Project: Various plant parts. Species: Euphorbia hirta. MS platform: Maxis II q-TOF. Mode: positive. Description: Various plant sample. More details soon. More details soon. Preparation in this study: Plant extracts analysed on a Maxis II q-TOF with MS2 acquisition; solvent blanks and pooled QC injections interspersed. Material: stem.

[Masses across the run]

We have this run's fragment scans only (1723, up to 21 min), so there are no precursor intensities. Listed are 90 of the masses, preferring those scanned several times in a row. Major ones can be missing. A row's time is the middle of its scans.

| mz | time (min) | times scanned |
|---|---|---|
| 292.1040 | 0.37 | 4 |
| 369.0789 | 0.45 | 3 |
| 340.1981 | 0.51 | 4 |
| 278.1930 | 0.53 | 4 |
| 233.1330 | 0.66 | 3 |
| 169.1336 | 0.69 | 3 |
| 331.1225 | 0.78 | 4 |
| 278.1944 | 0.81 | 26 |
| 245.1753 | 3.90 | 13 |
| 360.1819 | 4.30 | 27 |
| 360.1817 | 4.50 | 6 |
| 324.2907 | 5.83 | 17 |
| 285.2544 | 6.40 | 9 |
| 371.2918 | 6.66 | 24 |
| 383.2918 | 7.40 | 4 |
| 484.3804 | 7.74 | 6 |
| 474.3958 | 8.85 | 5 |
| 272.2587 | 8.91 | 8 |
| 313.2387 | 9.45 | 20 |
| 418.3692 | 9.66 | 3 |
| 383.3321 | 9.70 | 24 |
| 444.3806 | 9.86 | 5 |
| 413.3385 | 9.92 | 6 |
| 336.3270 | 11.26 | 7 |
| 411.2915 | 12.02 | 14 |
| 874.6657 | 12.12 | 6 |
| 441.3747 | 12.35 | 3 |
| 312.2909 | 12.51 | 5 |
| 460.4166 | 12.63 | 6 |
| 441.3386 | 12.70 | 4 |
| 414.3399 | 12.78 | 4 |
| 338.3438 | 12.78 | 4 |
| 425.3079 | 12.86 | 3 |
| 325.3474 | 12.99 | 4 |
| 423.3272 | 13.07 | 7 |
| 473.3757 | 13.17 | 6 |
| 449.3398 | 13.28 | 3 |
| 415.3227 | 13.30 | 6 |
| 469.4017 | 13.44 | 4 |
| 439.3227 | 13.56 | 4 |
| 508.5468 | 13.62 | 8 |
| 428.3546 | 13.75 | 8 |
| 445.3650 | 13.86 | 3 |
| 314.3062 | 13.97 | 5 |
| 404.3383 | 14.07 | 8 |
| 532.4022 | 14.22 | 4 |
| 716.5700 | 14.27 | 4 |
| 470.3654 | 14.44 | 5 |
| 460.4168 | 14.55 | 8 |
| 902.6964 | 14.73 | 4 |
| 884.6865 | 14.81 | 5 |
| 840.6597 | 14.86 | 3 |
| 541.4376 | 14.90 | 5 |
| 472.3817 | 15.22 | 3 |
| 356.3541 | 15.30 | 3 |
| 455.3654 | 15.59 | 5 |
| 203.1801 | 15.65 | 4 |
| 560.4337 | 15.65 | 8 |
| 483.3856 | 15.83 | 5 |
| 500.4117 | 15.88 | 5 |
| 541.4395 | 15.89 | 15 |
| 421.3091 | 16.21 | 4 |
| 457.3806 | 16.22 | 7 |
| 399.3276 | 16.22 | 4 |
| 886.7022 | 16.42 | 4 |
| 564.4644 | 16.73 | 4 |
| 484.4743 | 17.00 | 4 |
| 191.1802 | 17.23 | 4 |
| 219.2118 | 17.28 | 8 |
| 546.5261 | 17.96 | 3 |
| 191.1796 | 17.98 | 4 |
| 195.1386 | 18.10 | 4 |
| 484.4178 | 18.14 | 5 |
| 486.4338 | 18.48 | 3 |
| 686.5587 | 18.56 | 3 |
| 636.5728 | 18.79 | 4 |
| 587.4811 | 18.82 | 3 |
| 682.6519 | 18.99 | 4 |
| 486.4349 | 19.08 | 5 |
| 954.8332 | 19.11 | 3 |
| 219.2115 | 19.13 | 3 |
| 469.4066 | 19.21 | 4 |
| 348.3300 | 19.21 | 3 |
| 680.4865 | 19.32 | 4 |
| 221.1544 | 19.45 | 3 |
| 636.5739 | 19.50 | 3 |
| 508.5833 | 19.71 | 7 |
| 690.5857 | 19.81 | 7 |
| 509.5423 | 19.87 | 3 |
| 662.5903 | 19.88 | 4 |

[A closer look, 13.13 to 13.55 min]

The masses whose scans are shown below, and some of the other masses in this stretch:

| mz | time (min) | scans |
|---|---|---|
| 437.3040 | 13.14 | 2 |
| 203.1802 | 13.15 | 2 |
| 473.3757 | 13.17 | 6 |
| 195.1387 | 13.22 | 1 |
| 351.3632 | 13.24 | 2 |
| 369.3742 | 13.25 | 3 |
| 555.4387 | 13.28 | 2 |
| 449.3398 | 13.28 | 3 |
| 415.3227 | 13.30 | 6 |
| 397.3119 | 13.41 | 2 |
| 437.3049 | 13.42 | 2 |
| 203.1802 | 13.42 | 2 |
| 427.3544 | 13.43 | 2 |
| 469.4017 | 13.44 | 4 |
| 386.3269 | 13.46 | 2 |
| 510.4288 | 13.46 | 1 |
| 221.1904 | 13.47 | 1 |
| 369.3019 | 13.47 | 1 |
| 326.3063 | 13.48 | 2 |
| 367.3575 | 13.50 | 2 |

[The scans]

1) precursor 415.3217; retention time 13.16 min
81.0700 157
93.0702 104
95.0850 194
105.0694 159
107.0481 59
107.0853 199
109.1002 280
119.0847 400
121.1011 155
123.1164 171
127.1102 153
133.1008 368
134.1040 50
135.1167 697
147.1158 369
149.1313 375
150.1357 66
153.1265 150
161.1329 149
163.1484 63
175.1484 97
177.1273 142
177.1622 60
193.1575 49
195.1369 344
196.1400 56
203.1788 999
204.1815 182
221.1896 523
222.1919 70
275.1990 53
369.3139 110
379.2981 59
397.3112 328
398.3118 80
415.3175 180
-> Ion formula C27H43O3+; adduct and structure open. (p = 0.99).
Peak formulas, by exact mass: 81.0700 C6H9+; 93.0702 C7H9+; 95.0850 C7H11+; 105.0694 C8H9+; 107.0481 C7H7O+; 107.0853 C8H11+; 109.1002 C8H13+; 119.0847 C9H11+; 133.1008 C10H13+; 147.1158 C11H15+; 153.1265 C10H17O+; 163.1484 C12H19+; 175.1484 C13H19+; 177.1273 C12H17O+; 177.1622 C13H21+; 193.1575 C13H21O+; 195.1369 C12H19O2+; 203.1788 C15H23+; 221.1896 C15H25O+; 275.1990 C18H27O2+; 369.3139 C26H41O+ loss of CH2O2; 379.2981 C27H39O+ loss of 2 H2O; 415.3175 precursor

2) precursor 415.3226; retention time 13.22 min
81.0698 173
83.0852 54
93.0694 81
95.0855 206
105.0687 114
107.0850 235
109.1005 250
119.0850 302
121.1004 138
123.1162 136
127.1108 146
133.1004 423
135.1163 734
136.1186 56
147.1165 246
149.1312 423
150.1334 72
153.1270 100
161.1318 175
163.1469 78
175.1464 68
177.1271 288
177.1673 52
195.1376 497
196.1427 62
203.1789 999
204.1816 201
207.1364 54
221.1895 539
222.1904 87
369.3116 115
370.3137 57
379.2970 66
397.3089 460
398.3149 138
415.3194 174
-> Ion formula C27H43O3+; adduct and structure open. (p = 0.99).
Peak formulas, by exact mass: 81.0698 C6H9+; 83.0852 C6H11+; 93.0694 C7H9+; 95.0855 C7H11+; 105.0687 C8H9+; 107.0850 C8H11+; 109.1005 C8H13+; 119.0850 C9H11+; 127.1108 C8H15O+; 133.1004 C10H13+; 147.1165 C11H15+; 153.1270 C10H17O+; 161.1318 C12H17+; 163.1469 C12H19+; 177.1271 C12H17O+; 195.1376 C12H19O2+; 203.1789 C15H23+; 207.1364 C13H19O2+; 221.1895 C15H25O+; 379.2970 C27H39O+ loss of 2 H2O; 397.3089 C27H41O2+ loss of H2O; 415.3194 precursor

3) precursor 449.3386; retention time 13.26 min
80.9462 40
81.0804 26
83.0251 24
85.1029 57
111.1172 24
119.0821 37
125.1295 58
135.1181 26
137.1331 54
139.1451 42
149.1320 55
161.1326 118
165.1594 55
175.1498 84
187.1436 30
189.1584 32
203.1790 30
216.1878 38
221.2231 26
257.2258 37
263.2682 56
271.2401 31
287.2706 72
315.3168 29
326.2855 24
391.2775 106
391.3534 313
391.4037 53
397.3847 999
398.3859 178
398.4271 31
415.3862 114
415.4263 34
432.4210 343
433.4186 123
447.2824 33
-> Fragments with one fitting formula: 161.1326 C12H17+.

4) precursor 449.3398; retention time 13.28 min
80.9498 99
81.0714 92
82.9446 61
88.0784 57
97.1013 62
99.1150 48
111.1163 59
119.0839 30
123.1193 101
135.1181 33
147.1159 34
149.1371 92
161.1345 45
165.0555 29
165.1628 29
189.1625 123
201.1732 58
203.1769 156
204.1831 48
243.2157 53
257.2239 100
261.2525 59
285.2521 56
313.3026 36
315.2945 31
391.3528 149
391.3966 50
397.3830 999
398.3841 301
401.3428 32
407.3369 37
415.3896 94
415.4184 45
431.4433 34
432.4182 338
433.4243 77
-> Ion formula probably C29H46NaO2+. This ion alone may not settle the call. Much of the strong signal is not assigned to this ion.

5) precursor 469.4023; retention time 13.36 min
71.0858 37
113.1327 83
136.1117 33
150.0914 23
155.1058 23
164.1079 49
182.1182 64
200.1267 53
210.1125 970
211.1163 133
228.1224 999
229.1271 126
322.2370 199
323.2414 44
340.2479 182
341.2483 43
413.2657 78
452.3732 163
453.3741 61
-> Ion formula probably C27H53N2O4+. (p = 0.75).
Peak formulas, by exact mass: 113.1327 C8H17+; 200.1267 C10H18NO3+; 210.1125 C11H16NO3+; 228.1224 C11H18NO4+; 340.2479 C19H34NO4+; 452.3732 C27H50NO4+ loss of NH3

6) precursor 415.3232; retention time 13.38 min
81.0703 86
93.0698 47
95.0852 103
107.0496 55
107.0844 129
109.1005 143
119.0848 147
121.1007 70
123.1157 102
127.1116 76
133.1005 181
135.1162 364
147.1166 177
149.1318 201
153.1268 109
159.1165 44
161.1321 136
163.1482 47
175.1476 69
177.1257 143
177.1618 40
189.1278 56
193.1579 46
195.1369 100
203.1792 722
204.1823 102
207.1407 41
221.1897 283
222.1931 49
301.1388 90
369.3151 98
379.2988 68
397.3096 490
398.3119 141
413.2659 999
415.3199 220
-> Ion formula C27H43O3+; adduct and structure open. (p = 0.99).
Peak formulas, by exact mass: 81.0703 C6H9+; 93.0698 C7H9+; 95.0852 C7H11+; 107.0496 C7H7O+; 107.0844 C8H11+; 109.1005 C8H13+; 119.0848 C9H11+; 127.1116 C8H15O+; 133.1005 C10H13+; 147.1166 C11H15+; 153.1268 C10H17O+; 159.1165 C12H15+; 161.1321 C12H17+; 163.1482 C12H19+; 175.1476 C13H19+; 177.1257 C12H17O+; 189.1278 C13H17O+; 193.1579 C13H21O+; 195.1369 C12H19O2+; 203.1792 C15H23+; 221.1897 C15H25O+; 369.3151 C26H41O+ loss of CH2O2; 379.2988 C27H39O+ loss of 2 H2O; 397.3096 C27H41O2+ loss of H2O; 415.3199 precursor

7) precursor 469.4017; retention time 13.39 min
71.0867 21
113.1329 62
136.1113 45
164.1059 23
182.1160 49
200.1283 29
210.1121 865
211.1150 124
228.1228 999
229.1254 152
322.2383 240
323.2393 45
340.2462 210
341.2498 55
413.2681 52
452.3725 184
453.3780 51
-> Ion formula probably C27H53N2O4+. (p = 0.75).
Peak formulas, by exact mass: 113.1329 C8H17+; 136.1113 C9H14N+; 182.1160 C10H16NO2+; 210.1121 C11H16NO3+; 228.1228 C11H18NO4+; 340.2462 C19H34NO4+; 452.3725 C27H50NO4+ loss of NH3

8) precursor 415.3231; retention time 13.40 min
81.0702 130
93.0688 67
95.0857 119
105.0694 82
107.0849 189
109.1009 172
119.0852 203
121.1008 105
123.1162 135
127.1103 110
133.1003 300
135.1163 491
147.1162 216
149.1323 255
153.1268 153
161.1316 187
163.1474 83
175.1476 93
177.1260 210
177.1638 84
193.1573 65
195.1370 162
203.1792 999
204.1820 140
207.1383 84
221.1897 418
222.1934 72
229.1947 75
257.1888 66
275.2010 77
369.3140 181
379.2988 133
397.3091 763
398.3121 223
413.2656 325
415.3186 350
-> Ion formula C27H43O3+; adduct and structure open. (p = 0.99).
Peak formulas, by exact mass: 81.0702 C6H9+; 93.0688 C7H9+; 95.0857 C7H11+; 105.0694 C8H9+; 107.0849 C8H11+; 109.1009 C8H13+; 119.0852 C9H11+; 127.1103 C8H15O+; 133.1003 C10H13+; 147.1162 C11H15+; 153.1268 C10H17O+; 161.1316 C12H17+; 163.1474 C12H19+; 175.1476 C13H19+; 177.1260 C12H17O+; 177.1638 C13H21+; 193.1573 C13H21O+; 195.1370 C12H19O2+; 203.1792 C15H23+; 207.1383 C13H19O2+; 221.1897 C15H25O+; 229.1947 C17H25+; 257.1888 C18H25O+; 275.2010 C18H27O2+; 369.3140 C26H41O+ loss of CH2O2; 379.2988 C27H39O+ loss of 2 H2O; 397.3091 C27H41O2+ loss of H2O; 415.3186 precursor

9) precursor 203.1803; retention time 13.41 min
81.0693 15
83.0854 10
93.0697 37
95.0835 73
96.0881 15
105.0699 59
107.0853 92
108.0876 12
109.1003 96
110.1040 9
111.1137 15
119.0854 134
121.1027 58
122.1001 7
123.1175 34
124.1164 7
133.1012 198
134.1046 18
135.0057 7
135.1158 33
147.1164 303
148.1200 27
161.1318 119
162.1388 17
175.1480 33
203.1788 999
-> Ion formula C15H23+; adduct and structure open. (p = 1.00).
Peak formulas, by exact mass: 81.0693 C6H9+; 93.0697 C7H9+; 105.0699 C8H9+ loss of C7H14; 107.0853 C8H11+ loss of C7H12; 109.1003 C8H13+ loss of C7H10; 119.0854 C9H11+ loss of C6H12; 133.1012 C10H13+ loss of C5H10; 147.1164 C11H15+ loss of C4H8; 161.1318 C12H17+ loss of C3H6; 175.1480 C13H19+ loss of C2H4; 203.1788 precursor

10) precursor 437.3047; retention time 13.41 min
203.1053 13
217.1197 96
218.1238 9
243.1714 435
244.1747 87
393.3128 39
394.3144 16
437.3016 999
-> Ion C27H42NaO3+, likely [M+Na]+ of C27H42O3; structure open. (p = 0.84).
Peak formulas, by exact mass: 217.1197 C12H18NaO2+; 243.1714 C15H24NaO+; 393.3128 C26H42NaO+ loss of CO2; 437.3016 precursor

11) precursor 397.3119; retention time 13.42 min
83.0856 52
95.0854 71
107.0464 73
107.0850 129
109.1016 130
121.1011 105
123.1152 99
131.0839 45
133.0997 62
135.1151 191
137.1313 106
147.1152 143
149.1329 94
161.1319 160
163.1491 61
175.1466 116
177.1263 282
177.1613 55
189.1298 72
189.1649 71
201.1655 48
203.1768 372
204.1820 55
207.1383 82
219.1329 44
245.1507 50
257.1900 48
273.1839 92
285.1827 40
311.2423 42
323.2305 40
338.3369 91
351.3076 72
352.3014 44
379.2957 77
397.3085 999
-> Ion formula probably C27H41O2+.

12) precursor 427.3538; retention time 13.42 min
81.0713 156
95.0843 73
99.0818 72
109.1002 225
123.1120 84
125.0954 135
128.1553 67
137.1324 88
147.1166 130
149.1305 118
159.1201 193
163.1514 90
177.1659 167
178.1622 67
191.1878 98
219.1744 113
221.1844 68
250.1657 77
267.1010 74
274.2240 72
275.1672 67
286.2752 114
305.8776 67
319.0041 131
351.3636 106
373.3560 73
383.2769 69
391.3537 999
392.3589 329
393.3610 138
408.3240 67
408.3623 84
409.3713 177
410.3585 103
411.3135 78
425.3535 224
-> Ion formula probably C24H47N2O4+. This ion alone may not settle the call.

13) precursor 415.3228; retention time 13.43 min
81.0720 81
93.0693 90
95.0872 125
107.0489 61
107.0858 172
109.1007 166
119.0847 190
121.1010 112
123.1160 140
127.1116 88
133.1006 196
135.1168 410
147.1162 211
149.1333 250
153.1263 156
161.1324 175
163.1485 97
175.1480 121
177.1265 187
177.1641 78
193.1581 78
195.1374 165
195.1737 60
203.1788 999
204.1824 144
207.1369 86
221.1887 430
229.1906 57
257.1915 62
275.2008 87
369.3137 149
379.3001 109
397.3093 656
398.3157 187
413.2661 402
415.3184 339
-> Ion formula C27H43O3+; adduct and structure open. (p = 0.99).
Peak formulas, by exact mass: 93.0693 C7H9+; 107.0489 C7H7O+; 107.0858 C8H11+; 109.1007 C8H13+; 119.0847 C9H11+; 127.1116 C8H15O+; 133.1006 C10H13+; 147.1162 C11H15+; 153.1263 C10H17O+; 161.1324 C12H17+; 175.1480 C13H19+; 177.1265 C12H17O+; 177.1641 C13H21+; 193.1581 C13H21O+; 195.1374 C12H19O2+; 195.1737 C13H23O+; 203.1788 C15H23+; 207.1369 C13H19O2+; 221.1887 C15H25O+; 275.2008 C18H27O2+; 369.3137 C26H41O+ loss of CH2O2; 379.3001 C27H39O+ loss of 2 H2O; 397.3093 C27H41O2+ loss of H2O; 398.3157 C27H42O2+•; 415.3184 precursor

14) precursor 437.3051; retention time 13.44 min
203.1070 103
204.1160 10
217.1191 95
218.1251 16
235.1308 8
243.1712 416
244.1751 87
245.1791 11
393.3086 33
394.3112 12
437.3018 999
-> Ion formula C27H42NaO3+; adduct and structure open. This ion alone may not settle the call. (p = 0.95).
Peak formulas, by exact mass: 203.1070 C13H15O2+; 217.1191 C12H18NaO2+; 243.1712 C15H24NaO+; 437.3018 precursor

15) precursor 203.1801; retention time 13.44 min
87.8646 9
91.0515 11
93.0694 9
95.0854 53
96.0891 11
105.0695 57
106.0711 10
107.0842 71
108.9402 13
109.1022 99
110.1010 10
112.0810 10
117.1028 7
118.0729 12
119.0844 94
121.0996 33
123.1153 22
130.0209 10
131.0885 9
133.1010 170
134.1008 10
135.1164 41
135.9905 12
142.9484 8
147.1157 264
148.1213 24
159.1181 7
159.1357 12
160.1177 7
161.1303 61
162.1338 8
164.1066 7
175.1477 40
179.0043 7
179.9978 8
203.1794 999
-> Ion formula C15H23+; adduct and structure open. (p = 1.00).
Peak formulas, by exact mass: 95.0854 C7H11+; 105.0695 C8H9+ loss of C7H14; 107.0842 C8H11+ loss of C7H12; 119.0844 C9H11+ loss of C6H12; 133.1010 C10H13+ loss of C5H10; 147.1157 C11H15+ loss of C4H8; 175.1477 C13H19+ loss of C2H4; 203.1794 precursor

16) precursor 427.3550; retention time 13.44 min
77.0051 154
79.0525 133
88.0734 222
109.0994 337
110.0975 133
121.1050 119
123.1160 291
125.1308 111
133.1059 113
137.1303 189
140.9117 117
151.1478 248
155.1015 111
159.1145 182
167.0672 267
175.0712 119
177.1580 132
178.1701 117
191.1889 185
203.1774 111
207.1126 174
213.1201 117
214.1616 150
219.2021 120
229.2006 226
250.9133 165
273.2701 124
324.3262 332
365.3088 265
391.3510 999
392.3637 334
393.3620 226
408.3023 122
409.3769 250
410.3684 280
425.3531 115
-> Ion formula C24H47N2O4+; adduct and structure open. This ion alone may not settle the call. Much of the strong signal is not assigned to this ion.

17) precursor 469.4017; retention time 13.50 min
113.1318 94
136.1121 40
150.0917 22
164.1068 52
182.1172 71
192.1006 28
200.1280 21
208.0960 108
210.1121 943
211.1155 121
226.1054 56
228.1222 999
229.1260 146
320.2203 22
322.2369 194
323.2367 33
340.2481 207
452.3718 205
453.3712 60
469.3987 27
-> Ion formula probably C27H53N2O4+. (p = 0.75).
Peak formulas, by exact mass: 113.1318 C8H17+; 136.1121 C9H14N+; 164.1068 C10H14NO+; 182.1172 C10H16NO2+; 208.0960 C11H14NO3+; 210.1121 C11H16NO3+; 226.1054 C11H16NO4+; 228.1222 C11H18NO4+; 340.2481 C19H34NO4+; 452.3718 C27H50NO4+ loss of NH3; 469.3987 precursor

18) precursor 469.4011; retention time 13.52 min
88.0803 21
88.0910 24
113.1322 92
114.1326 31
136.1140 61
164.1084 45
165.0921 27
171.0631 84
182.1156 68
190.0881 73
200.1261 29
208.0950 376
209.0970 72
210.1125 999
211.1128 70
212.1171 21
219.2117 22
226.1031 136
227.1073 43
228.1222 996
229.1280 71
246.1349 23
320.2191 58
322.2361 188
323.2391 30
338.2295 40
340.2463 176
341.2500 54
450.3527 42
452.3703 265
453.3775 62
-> Ion C27H53N2O4+, likely [M+NH4]+ of C27H49NO4; structure open. (p = 0.74).
Peak formulas, by exact mass: 113.1322 C8H17+; 208.0950 C11H14NO3+; 210.1125 C11H16NO3+; 228.1222 C11H18NO4+; 340.2463 C19H34NO4+; 452.3703 C27H50NO4+ loss of NH3

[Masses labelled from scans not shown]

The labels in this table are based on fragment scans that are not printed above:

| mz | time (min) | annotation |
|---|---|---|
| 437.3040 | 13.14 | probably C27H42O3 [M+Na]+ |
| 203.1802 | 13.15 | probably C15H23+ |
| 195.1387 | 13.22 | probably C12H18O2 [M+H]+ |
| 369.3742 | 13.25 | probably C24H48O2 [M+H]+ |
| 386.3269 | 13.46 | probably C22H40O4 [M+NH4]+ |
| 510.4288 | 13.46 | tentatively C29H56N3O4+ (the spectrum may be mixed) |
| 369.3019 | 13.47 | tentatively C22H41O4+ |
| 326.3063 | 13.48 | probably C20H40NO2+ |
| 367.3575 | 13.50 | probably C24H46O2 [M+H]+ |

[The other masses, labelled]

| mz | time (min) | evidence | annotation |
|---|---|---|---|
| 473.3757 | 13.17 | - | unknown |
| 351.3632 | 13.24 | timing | probably [M+H-H2O]+ of the molecule that gives 369.3742 (C24H48O2) |
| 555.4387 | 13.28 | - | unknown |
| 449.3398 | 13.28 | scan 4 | tentatively C29H46NaO2+ (the spectrum may be mixed) |
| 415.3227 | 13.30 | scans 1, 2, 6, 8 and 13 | C27H43O3+ |
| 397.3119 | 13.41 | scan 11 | tentatively C27H41O2+ |
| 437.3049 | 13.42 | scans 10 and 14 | probably C27H42O3 [M+Na]+ |
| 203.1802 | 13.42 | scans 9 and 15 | C15H23+ |
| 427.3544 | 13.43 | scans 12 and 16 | tentatively C24H47N2O4+ |
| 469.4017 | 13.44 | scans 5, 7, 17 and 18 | probably C27H49NO4 [M+NH4]+ |
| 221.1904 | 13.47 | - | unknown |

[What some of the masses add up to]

- At 13.25 min, 2 masses probably come from one molecule, C24H48O2: 369.3742 [M+H]+ and 351.3632 [M+H-H2O]+.